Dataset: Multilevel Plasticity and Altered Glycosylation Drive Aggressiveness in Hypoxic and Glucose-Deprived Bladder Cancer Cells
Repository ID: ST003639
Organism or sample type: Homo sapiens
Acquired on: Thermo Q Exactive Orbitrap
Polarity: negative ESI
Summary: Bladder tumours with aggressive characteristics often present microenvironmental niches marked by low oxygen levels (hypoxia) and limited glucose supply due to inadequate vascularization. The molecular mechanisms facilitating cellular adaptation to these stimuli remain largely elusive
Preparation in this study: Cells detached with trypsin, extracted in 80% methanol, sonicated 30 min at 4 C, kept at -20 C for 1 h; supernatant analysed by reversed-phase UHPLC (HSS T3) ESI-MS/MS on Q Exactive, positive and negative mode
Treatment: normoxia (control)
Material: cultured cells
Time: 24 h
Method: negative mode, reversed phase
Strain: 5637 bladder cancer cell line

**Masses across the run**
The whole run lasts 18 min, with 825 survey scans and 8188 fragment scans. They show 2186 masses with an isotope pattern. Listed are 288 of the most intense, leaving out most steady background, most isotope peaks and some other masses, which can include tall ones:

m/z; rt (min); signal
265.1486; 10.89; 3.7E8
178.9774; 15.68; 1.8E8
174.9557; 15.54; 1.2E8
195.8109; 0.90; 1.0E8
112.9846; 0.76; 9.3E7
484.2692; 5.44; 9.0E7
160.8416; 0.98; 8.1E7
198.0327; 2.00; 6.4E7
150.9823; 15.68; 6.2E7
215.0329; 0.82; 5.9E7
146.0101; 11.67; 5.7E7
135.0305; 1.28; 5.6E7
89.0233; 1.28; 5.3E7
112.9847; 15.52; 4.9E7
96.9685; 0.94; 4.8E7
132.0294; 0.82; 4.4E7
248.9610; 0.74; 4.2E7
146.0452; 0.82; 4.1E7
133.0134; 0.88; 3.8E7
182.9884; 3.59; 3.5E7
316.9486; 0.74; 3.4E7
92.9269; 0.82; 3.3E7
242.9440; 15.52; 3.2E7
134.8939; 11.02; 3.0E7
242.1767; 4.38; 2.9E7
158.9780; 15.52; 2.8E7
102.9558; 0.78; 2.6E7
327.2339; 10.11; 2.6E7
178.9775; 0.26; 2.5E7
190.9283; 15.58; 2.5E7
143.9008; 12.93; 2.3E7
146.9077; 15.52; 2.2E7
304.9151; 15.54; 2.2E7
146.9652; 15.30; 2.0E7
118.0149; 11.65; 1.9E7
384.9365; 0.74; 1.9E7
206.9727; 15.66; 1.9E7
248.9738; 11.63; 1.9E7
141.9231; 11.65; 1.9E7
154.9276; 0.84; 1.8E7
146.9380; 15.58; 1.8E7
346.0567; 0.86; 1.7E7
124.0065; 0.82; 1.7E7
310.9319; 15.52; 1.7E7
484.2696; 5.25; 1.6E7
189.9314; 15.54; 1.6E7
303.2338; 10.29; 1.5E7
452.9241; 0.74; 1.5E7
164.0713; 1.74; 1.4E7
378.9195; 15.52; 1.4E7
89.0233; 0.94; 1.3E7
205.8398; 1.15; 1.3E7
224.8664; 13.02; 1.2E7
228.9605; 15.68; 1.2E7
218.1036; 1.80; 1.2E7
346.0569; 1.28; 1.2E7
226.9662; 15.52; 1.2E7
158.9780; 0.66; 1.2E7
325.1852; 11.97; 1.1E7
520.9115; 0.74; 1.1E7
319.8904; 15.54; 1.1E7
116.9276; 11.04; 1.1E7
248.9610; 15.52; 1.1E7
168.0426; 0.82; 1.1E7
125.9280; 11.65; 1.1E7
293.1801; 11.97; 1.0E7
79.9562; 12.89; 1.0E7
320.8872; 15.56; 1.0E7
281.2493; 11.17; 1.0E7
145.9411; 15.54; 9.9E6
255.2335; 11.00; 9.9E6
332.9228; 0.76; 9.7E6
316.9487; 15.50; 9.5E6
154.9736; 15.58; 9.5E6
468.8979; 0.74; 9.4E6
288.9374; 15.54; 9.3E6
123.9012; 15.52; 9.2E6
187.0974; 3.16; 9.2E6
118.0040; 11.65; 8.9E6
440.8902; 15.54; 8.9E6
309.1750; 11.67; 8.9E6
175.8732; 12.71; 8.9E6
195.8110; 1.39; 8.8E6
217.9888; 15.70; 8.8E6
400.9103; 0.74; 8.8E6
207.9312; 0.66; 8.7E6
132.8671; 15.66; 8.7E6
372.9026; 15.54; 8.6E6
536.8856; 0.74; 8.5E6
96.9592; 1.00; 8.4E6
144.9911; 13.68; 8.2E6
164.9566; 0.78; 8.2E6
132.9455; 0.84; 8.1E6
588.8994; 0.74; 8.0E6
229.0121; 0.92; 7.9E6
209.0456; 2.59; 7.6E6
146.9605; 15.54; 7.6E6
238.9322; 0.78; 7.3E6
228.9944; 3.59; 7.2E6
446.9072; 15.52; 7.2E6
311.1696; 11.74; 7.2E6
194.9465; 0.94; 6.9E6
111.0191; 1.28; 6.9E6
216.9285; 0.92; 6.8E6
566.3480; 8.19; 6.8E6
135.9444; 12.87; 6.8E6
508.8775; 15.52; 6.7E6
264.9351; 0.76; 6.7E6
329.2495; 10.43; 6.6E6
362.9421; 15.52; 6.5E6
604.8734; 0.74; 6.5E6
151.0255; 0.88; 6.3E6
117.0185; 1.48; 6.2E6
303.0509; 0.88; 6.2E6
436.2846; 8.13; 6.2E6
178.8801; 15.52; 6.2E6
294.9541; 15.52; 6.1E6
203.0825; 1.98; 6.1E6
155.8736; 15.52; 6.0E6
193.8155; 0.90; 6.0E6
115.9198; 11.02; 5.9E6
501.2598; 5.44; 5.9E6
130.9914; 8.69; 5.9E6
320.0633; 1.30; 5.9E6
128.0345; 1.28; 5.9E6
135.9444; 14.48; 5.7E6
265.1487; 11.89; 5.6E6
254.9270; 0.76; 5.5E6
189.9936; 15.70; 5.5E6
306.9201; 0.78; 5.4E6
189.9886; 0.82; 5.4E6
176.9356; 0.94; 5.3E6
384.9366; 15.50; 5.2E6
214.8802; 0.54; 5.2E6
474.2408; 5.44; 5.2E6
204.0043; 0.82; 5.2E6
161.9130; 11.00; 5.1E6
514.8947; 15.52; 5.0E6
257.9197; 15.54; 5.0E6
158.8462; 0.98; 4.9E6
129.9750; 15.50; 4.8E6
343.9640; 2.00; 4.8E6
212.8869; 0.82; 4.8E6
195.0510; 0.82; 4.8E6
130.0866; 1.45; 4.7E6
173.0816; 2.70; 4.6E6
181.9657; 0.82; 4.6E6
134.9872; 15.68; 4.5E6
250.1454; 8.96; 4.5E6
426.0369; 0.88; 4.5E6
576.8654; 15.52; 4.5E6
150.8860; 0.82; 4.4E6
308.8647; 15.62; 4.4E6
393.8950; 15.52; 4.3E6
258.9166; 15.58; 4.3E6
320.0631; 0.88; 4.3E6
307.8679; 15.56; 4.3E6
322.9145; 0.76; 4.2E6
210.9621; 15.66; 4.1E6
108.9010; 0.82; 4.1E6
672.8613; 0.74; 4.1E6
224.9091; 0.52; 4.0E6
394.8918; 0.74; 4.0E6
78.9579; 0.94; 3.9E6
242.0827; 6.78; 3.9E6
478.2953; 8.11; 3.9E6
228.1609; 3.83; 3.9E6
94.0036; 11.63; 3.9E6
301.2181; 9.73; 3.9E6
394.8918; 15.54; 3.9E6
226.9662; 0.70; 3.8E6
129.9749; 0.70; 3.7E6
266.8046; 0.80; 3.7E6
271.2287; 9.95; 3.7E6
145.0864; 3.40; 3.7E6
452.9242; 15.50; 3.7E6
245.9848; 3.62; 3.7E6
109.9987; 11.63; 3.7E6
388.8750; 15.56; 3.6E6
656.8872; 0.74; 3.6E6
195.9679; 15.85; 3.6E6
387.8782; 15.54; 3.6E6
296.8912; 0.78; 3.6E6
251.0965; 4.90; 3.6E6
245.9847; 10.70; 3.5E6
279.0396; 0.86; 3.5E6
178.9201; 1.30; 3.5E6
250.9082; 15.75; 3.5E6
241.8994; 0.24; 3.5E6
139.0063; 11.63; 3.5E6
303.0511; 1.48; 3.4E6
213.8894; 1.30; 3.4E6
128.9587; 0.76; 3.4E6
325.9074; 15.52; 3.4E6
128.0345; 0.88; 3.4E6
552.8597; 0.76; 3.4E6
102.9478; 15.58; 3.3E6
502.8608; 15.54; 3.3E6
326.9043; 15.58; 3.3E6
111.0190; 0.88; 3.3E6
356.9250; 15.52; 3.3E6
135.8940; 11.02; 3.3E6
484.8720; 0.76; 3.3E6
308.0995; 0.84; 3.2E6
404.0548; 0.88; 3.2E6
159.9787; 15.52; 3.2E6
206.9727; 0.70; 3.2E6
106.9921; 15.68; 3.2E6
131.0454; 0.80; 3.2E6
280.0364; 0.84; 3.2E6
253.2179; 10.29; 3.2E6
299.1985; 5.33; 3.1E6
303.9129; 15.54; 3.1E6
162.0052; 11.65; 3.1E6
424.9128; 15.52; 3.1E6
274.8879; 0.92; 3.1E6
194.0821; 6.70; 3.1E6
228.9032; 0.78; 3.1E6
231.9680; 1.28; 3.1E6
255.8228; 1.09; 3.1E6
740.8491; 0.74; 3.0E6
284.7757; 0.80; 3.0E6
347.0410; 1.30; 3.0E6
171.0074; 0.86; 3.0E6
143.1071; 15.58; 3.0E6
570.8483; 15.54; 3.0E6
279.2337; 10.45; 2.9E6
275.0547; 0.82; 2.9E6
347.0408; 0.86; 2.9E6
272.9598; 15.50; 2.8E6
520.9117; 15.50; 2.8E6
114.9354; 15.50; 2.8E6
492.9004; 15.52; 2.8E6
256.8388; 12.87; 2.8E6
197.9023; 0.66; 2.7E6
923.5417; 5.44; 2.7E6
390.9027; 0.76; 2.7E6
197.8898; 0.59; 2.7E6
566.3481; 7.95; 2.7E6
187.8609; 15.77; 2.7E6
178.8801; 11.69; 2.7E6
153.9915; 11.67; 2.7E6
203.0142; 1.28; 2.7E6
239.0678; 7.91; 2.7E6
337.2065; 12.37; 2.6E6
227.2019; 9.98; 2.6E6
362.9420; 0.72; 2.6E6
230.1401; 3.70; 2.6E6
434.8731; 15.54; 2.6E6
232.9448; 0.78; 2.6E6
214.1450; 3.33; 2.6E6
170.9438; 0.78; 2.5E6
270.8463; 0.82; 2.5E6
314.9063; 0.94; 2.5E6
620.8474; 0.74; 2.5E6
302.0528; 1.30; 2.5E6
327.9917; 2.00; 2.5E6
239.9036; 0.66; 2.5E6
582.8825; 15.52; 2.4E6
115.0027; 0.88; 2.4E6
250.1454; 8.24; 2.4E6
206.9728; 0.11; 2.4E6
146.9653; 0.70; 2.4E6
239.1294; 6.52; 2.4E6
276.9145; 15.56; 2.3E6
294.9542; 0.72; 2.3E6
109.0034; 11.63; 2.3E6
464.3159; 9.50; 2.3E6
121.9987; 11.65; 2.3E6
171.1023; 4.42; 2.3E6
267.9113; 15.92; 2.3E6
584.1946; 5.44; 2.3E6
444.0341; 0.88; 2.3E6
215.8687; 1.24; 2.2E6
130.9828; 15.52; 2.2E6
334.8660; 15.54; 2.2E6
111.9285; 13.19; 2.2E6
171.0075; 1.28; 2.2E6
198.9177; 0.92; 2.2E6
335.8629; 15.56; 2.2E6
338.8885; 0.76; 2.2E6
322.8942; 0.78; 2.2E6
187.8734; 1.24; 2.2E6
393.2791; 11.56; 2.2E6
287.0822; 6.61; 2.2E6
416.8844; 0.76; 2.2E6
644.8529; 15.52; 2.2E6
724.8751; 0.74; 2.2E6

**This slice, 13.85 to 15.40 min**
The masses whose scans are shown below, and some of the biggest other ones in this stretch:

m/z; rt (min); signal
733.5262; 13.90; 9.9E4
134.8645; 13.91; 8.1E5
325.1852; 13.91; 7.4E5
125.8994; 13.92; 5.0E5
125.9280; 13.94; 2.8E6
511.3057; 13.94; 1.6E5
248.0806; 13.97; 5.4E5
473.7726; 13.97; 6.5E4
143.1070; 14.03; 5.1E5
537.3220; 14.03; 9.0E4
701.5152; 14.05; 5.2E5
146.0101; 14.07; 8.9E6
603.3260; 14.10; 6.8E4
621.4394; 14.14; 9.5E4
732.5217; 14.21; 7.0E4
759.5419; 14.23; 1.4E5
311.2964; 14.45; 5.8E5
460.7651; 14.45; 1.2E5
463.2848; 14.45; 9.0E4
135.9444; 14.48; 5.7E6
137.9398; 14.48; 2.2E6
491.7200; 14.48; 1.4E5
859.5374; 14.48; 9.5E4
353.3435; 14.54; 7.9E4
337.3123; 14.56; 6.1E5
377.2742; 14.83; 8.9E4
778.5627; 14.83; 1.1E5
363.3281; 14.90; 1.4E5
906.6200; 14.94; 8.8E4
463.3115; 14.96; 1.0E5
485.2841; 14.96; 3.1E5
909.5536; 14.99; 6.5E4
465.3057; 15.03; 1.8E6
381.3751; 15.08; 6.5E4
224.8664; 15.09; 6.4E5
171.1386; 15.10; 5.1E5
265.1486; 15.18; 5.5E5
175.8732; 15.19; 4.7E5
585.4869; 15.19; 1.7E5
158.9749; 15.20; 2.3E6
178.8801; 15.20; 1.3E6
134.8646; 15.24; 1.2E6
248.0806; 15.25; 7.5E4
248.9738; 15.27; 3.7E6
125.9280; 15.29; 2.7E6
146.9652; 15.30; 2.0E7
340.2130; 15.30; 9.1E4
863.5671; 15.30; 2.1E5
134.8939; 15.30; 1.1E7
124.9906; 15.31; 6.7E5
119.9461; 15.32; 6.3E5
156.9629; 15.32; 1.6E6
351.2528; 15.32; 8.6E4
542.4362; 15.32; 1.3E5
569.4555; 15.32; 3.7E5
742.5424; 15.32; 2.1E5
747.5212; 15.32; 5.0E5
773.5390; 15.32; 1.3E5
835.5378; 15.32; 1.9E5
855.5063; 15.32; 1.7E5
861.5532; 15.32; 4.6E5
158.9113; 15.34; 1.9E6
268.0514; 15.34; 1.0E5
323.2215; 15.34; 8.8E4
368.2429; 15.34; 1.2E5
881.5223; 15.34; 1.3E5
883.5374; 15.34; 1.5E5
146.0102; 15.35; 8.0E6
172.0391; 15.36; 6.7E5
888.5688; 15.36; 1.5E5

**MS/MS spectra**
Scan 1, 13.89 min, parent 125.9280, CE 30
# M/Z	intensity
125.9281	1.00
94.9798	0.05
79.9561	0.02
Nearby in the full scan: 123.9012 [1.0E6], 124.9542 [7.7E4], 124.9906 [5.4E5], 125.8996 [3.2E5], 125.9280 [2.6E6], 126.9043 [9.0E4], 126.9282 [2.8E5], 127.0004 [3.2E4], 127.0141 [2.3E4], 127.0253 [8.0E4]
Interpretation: Reads as inorganic or metal-containing ion. This scan alone may not settle the call.

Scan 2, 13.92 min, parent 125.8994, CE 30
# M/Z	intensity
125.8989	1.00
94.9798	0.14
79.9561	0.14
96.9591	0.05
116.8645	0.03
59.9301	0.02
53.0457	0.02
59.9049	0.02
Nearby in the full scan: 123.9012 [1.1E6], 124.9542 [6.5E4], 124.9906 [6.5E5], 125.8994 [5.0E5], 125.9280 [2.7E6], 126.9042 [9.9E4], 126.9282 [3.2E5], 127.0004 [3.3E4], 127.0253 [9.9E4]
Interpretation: Reads as inorganic or metal-containing ion. The spectrum may be mixed.

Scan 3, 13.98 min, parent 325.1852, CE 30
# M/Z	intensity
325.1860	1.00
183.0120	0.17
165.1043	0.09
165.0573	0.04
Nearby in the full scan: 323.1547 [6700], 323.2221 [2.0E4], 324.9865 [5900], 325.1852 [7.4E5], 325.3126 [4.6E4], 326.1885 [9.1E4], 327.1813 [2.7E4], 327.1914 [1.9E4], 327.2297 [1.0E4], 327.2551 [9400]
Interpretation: Ion formula probably C18H29O3S-. This scan alone may not settle the call.
Structure candidates for C18H30O3S [M-H]-, most likely first:
- 0.27 Dodecylbenzenesulfonic acid, CCCCCCCCCCCCc1ccc(S(=O)(=O)O)cc1
- 0.04 4-dodecan-3-ylbenzenesulfonic acid, CCCCCCCCCC(CC)c1ccc(S(=O)(=O)O)cc1
- 0.69 none of these
Annotated peaks:
- 165.0573 C9H9O3- (C9H20S lost)
- 183.0120 C8H7O3S- (C10H22 lost)
- 325.1860 C18H29O3S- (precursor)

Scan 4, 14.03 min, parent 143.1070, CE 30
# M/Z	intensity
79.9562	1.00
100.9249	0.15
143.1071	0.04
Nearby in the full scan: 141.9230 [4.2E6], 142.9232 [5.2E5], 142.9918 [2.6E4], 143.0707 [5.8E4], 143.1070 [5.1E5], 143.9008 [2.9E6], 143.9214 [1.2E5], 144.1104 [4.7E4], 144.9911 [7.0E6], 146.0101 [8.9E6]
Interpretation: Reads as inorganic or metal-containing ion. The spectrum may be mixed.

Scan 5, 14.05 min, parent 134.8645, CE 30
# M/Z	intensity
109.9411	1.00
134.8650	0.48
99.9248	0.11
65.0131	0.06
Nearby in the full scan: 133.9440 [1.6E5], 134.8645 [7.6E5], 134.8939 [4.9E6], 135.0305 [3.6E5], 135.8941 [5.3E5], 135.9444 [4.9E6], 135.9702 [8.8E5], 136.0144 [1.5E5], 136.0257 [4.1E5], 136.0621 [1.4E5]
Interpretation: Reads as inorganic or metal-containing ion. The spectrum may be mixed.

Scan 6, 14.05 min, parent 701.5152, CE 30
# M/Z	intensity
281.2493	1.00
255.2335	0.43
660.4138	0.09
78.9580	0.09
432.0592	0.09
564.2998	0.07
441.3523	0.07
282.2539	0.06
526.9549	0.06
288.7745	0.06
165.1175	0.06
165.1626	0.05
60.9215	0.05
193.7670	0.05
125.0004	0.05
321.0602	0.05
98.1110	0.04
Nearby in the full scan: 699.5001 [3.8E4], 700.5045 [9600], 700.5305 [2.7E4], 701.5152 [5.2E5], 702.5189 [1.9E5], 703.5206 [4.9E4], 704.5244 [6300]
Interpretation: Likely formula C39H75O8P ([M-H]-, ion C39H74O8P-). This scan alone may not settle the call.
Structure candidates for C39H75O8P [M-H]-, most likely first:
- 0.24 1-palmitoyl-2-oleoyl-glycero-3-phosphoethanol, CCCCCCCCC=CCCCCCCCC(=O)OC(COC(=O)CCCCCCCCCCCCCCC)COP(=O)(O)OCC
- 0.19 CCCCCCCCC=CCCCCCCCC(=O)OCC(COP(=O)(O)OCC)OC(=O)CCCCCCCCCCCCCCC
- 0.19 CCCCCC=CCCCCCCCCCCC(=O)OC(COC(=O)CCCCCCCCCCCCCCC)COP(=O)(O)OCC
- 0.38 none of these
Annotated peaks:
- 125.0004 C2H6O4P-
- 255.2335 C16H31O2-
- 281.2493 C18H33O2-
- 441.3523 C26H50O3P-

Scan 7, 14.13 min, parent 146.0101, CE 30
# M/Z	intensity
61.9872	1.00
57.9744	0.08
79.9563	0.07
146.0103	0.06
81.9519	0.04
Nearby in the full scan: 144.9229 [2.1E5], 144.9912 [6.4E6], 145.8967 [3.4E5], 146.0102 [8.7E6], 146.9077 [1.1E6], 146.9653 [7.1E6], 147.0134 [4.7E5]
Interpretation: Reads as inorganic or metal-containing ion.

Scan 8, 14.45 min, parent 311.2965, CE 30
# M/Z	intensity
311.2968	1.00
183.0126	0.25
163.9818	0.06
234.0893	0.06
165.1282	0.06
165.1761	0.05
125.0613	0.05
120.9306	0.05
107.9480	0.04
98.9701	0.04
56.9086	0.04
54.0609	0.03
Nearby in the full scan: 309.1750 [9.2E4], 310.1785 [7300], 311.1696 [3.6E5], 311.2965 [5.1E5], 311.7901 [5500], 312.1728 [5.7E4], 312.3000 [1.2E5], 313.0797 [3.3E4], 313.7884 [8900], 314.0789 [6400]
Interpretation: Ion formula probably C20H39O2-. This scan alone may not settle the call.

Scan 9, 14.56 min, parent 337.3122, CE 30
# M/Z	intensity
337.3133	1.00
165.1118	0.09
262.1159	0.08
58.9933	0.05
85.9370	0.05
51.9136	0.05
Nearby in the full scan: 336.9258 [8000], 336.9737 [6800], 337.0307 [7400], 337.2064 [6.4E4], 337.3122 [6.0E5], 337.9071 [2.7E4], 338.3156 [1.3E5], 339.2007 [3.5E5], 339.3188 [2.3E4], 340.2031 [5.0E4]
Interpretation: Ion formula probably C22H41O2-. This scan alone may not settle the call.

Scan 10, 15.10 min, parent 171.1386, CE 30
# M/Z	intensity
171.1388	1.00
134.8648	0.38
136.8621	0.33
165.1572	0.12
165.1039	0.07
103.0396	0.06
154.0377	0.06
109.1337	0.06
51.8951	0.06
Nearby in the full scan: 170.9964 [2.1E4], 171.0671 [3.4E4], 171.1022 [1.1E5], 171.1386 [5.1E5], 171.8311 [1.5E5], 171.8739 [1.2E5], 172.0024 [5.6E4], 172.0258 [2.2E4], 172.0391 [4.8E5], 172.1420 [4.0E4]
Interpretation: Ion formula probably C10H19O2-. This scan alone may not settle the call.

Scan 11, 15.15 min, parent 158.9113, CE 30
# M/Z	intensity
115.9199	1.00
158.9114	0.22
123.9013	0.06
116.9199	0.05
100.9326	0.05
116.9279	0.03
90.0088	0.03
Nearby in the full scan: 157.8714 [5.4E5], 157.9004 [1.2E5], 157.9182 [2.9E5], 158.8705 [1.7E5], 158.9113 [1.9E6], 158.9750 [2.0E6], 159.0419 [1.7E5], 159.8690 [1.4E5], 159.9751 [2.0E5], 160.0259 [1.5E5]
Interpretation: Reads as inorganic or metal-containing ion. The spectrum may be mixed.

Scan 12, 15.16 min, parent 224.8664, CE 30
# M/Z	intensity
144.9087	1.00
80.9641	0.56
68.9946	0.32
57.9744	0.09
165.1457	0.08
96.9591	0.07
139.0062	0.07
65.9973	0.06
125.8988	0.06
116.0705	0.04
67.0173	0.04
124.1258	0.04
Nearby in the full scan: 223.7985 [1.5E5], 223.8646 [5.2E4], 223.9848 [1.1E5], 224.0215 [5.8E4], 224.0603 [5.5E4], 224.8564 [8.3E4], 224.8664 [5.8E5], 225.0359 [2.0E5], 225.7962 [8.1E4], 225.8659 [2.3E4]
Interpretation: Reads as inorganic or metal-containing ion.

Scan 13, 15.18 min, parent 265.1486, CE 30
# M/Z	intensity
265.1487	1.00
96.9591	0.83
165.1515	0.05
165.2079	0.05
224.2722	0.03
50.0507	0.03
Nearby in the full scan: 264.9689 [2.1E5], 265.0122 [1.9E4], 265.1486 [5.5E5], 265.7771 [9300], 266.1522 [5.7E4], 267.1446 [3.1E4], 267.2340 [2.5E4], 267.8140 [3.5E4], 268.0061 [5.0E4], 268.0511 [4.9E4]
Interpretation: The ion is C12H25O4S-. This scan alone may not settle the call.

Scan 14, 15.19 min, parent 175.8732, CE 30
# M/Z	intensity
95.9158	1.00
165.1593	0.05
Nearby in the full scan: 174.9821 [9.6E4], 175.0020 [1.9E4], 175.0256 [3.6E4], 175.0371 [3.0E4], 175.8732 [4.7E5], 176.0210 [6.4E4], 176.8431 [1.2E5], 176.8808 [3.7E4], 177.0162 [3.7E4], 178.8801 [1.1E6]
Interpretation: Reads as inorganic or metal-containing ion.

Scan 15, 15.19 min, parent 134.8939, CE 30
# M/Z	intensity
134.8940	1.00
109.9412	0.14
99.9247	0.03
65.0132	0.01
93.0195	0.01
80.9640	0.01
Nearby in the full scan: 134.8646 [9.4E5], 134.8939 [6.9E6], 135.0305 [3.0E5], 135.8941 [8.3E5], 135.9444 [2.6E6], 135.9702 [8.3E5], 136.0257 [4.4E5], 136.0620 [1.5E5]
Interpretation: Reads as inorganic or metal-containing ion.

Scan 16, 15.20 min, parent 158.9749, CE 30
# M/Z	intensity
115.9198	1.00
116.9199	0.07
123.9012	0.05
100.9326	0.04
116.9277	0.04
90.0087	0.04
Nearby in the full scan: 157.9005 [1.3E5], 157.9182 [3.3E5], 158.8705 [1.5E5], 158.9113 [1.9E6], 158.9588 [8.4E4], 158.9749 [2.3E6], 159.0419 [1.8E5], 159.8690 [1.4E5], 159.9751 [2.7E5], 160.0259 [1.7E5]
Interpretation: Reads as inorganic or metal-containing ion. The spectrum may be mixed.

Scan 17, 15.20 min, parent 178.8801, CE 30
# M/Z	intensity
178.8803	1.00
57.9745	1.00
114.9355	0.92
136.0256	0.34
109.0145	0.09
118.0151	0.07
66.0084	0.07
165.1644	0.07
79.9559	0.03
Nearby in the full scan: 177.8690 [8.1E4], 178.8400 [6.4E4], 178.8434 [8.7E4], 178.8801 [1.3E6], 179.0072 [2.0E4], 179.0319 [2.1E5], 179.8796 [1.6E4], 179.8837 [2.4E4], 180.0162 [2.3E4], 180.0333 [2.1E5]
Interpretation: Reads as inorganic or metal-containing ion.

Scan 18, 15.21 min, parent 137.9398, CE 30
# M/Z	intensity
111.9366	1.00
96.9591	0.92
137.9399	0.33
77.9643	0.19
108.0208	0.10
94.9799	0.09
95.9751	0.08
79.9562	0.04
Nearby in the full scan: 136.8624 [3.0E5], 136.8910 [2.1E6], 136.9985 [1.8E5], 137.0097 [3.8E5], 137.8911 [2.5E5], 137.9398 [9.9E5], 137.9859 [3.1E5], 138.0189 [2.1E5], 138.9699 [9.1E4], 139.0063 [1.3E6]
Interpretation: Reads as inorganic or metal-containing ion.

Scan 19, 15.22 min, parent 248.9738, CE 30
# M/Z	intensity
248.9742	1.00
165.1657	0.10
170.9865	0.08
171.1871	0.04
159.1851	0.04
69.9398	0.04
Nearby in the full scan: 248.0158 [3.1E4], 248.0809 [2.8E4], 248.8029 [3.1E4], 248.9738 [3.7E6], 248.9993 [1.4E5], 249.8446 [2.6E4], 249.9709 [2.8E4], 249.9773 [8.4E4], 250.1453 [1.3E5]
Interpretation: Reads as inorganic or metal-containing ion. This scan alone may not settle the call.

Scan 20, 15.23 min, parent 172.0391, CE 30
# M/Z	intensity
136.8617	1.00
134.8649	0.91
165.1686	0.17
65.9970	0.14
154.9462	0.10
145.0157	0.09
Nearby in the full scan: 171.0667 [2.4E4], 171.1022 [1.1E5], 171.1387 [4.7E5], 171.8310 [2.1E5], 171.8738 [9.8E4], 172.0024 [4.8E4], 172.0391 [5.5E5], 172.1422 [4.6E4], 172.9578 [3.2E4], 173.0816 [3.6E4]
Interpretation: Reads as inorganic or metal-containing ion. This scan alone may not settle the call.

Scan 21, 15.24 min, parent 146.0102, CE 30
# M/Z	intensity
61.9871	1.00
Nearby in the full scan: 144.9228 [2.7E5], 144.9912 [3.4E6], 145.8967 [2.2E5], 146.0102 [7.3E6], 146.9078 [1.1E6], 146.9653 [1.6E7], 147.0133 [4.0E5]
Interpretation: Reads as inorganic or metal-containing ion. This scan alone may not settle the call.

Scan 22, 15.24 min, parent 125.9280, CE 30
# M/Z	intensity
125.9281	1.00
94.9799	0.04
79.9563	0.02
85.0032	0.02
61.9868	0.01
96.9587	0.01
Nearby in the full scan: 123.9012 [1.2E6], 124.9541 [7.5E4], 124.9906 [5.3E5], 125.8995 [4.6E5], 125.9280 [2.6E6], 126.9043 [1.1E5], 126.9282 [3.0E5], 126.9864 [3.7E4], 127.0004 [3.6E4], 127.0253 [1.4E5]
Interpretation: Reads as inorganic or metal-containing ion.

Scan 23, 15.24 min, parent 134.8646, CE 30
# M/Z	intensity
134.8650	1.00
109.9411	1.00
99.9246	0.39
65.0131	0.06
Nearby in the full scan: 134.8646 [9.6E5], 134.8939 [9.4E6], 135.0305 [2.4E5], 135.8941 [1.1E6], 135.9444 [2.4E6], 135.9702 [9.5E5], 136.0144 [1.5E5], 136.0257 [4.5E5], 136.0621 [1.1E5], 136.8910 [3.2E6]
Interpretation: Reads as inorganic or metal-containing ion. The spectrum may be mixed.

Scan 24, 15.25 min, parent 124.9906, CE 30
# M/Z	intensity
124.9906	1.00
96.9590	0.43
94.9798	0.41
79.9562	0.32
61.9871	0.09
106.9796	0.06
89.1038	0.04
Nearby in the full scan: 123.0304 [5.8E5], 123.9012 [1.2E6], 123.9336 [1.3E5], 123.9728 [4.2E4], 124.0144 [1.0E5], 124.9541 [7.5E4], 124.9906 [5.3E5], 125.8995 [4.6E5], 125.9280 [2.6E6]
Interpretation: Reads as inorganic or metal-containing ion.

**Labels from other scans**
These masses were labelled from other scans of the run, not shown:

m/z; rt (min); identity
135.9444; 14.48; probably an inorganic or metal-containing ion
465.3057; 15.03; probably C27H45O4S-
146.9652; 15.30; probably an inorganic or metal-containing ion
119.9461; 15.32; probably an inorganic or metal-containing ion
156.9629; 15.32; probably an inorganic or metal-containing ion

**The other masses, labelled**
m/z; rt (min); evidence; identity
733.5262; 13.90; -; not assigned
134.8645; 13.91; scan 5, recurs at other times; probably an inorganic or metal-containing ion (perhaps background, or a peak's tail)
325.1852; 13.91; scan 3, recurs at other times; tentatively C18H29O3S- (perhaps background, or a peak's tail)
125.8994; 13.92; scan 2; probably an inorganic or metal-containing ion
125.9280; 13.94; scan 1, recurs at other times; probably an inorganic or metal-containing ion (perhaps background, or a peak's tail)
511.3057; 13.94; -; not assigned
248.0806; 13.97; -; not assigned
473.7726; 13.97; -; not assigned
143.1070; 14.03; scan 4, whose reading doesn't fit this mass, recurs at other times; not assigned (perhaps background, or a peak's tail)
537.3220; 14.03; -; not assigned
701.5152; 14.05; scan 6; probably C39H75O8P [M-H]-
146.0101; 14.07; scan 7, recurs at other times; probably an inorganic or metal-containing ion (perhaps background, or a peak's tail)
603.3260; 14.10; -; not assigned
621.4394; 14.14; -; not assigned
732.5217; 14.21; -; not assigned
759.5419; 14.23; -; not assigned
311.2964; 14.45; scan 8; tentatively C20H39O2-
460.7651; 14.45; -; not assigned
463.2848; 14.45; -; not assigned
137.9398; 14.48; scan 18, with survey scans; probably an isotope peak of 135.9444
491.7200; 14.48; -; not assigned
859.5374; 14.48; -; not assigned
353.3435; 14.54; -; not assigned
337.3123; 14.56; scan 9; tentatively C22H41O2-
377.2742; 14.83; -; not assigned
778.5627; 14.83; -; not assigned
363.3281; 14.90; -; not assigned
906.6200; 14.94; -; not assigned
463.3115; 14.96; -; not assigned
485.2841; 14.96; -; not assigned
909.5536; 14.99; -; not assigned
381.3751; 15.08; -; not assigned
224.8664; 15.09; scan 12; probably an inorganic or metal-containing ion
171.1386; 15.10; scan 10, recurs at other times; tentatively C10H19O2- (perhaps background, or a peak's tail)
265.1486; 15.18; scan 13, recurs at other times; probably C12H25O4S- (perhaps background, or a peak's tail)
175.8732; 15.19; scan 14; probably an inorganic or metal-containing ion
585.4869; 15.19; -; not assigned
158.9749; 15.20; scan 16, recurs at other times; probably an inorganic or metal-containing ion (perhaps background, or a peak's tail)
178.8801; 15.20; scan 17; probably an inorganic or metal-containing ion
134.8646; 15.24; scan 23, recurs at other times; probably an inorganic or metal-containing ion (perhaps background, or a peak's tail)
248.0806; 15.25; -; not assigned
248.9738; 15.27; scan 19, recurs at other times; probably an inorganic or metal-containing ion (perhaps background, or a peak's tail)
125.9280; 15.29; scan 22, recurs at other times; probably an inorganic or metal-containing ion (perhaps background, or a peak's tail)
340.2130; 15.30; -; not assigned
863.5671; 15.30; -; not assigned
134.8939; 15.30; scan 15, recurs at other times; probably an inorganic or metal-containing ion (perhaps background, or a peak's tail)
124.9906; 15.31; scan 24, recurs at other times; probably an inorganic or metal-containing ion (perhaps background, or a peak's tail)
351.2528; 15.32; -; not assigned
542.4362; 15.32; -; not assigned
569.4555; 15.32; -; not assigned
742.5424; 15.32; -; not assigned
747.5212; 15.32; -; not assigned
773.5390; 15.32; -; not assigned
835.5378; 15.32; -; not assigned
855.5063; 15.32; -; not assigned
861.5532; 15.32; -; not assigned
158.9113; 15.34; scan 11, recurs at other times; probably an inorganic or metal-containing ion (perhaps background, or a peak's tail)
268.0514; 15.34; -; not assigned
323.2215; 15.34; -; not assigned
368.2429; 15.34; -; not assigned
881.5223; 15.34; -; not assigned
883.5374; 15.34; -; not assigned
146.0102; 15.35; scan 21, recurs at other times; probably an inorganic or metal-containing ion (perhaps background, or a peak's tail)
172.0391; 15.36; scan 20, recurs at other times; probably an inorganic or metal-containing ion (perhaps background, or a peak's tail)
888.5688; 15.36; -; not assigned